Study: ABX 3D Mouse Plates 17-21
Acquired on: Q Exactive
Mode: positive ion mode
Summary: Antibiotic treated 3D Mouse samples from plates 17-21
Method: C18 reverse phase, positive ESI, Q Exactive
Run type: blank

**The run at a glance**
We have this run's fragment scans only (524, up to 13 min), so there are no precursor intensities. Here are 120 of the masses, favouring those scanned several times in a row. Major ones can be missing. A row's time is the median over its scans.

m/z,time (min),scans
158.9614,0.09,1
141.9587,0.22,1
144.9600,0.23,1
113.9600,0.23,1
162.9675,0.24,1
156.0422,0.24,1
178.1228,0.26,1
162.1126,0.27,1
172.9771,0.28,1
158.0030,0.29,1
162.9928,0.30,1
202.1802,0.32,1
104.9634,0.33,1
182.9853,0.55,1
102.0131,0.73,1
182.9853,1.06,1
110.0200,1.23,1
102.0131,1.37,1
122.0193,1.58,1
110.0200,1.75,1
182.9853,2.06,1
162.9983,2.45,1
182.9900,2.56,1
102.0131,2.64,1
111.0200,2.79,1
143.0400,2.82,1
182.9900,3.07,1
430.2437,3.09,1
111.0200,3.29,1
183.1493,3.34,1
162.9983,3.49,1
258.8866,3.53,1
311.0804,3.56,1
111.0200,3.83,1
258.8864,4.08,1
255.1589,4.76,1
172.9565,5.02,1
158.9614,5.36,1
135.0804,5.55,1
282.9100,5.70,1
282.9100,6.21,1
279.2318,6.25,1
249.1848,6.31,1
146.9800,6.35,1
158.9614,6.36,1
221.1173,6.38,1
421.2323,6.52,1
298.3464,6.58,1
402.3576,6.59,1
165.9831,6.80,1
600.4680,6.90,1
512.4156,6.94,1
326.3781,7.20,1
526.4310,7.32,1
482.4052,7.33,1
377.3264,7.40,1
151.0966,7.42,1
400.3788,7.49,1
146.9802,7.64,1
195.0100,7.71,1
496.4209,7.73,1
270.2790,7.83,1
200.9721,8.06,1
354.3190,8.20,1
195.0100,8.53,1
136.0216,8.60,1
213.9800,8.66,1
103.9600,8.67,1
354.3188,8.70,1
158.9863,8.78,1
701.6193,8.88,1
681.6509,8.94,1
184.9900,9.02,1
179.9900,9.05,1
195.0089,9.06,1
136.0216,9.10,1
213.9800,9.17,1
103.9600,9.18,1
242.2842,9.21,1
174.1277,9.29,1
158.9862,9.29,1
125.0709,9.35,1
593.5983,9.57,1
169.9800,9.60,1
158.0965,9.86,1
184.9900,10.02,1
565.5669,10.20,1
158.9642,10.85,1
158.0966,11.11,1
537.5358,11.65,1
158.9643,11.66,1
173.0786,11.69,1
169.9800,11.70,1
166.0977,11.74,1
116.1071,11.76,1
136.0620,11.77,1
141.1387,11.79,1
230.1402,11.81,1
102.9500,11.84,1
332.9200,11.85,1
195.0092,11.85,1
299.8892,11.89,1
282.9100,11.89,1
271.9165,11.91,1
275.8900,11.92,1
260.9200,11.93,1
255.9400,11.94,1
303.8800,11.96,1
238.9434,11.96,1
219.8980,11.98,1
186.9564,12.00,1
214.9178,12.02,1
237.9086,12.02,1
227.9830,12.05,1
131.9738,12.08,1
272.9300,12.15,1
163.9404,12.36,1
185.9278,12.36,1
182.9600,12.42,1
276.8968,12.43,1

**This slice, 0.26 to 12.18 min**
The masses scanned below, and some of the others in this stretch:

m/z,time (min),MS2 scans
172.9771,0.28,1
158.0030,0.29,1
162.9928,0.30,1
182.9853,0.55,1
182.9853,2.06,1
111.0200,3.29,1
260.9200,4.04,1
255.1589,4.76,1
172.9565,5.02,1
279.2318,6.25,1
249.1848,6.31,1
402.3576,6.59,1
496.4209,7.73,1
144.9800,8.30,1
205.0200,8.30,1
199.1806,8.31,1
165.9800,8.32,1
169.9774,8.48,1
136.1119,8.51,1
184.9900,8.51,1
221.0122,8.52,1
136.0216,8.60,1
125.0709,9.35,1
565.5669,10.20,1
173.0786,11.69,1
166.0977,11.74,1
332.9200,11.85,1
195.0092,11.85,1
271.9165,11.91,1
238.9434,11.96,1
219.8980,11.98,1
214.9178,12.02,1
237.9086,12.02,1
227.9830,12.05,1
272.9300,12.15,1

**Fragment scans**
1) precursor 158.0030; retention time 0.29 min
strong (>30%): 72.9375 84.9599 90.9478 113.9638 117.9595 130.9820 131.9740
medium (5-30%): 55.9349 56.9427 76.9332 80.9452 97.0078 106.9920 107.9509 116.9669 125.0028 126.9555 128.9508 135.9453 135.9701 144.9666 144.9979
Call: Likely inorganic or metal-containing ion.

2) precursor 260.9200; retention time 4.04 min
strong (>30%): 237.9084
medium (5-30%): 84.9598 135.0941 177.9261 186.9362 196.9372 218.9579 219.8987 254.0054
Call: Likely inorganic or metal-containing ion.

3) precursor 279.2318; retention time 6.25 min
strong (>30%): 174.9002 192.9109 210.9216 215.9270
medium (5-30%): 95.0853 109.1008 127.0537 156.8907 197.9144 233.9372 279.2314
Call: Ion formula C18H31O2+; adduct and structure open. A better scan would help confirm this. Some main peaks are unassigned, so the spectrum may be mixed.

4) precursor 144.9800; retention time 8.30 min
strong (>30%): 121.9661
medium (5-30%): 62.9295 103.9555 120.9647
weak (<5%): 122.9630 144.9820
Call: Likely inorganic or metal-containing ion. A better scan would help confirm this.

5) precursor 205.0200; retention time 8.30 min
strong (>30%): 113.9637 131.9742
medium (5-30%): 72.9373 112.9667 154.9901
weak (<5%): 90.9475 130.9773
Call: Likely inorganic or metal-containing ion.

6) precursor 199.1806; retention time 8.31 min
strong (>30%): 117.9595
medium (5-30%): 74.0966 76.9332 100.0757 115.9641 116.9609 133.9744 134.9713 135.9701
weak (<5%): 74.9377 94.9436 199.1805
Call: Ion C11H23N2O+, likely [M+H]+ of C11H22N2O; structure open. Some main peaks are unassigned, so the spectrum may be mixed.

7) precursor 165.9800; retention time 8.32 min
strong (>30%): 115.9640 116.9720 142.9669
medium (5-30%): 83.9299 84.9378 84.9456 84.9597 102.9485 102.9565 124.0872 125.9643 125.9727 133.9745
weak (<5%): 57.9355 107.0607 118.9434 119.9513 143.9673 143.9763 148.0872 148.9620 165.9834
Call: Likely inorganic or metal-containing ion.

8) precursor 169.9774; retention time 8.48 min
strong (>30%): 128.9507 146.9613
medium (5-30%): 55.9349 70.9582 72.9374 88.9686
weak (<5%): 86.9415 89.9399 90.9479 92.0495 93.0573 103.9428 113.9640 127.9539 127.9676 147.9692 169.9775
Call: Likely inorganic or metal-containing ion.

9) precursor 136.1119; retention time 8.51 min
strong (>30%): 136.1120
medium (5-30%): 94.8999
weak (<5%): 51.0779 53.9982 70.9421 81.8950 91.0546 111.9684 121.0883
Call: Ion formula C9H14N+; adduct and structure open.

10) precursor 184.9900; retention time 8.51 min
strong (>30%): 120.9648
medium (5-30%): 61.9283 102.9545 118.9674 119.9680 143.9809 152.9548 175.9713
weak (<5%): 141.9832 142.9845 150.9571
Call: Likely inorganic or metal-containing ion.

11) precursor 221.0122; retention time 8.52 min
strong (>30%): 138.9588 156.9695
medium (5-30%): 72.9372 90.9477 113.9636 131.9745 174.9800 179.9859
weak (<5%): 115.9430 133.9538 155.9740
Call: Likely inorganic or metal-containing ion.

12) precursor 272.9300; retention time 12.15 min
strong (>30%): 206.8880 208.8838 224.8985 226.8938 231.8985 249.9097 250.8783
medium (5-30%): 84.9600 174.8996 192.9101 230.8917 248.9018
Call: Likely inorganic or metal-containing ion.

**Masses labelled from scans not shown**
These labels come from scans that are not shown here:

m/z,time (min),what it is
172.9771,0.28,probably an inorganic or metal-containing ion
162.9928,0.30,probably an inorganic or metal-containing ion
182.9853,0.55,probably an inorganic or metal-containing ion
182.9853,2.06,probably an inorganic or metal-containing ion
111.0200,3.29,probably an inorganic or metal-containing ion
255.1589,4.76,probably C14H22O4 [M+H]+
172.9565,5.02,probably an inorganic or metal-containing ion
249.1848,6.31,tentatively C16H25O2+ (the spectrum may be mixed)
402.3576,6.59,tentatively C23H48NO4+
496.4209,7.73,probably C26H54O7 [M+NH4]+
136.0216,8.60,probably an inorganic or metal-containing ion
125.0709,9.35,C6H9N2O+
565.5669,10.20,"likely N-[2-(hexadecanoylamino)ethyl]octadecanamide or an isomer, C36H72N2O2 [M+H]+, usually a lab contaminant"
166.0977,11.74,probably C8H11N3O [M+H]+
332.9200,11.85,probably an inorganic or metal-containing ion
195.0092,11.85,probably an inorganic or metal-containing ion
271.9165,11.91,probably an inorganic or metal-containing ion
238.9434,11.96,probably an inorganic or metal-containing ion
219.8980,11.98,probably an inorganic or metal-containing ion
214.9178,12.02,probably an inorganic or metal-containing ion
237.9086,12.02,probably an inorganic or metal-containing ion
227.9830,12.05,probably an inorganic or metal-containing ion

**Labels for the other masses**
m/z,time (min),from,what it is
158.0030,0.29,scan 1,probably an inorganic or metal-containing ion
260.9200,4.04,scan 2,probably an inorganic or metal-containing ion
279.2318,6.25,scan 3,probably C18H31O2+ (the spectrum may be mixed)
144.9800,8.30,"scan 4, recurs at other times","probably an inorganic or metal-containing ion (perhaps background, or a peak's tail)"
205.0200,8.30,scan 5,probably an inorganic or metal-containing ion
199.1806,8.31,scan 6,probably C11H22N2O [M+H]+ (the spectrum may be mixed)
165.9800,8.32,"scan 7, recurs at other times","probably an inorganic or metal-containing ion (perhaps background, or a peak's tail)"
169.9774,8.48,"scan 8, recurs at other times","probably an inorganic or metal-containing ion (perhaps background, or a peak's tail)"
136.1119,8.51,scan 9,probably C9H14N+
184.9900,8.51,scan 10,probably an inorganic or metal-containing ion
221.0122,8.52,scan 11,probably an inorganic or metal-containing ion
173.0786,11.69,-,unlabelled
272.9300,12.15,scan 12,probably an inorganic or metal-containing ion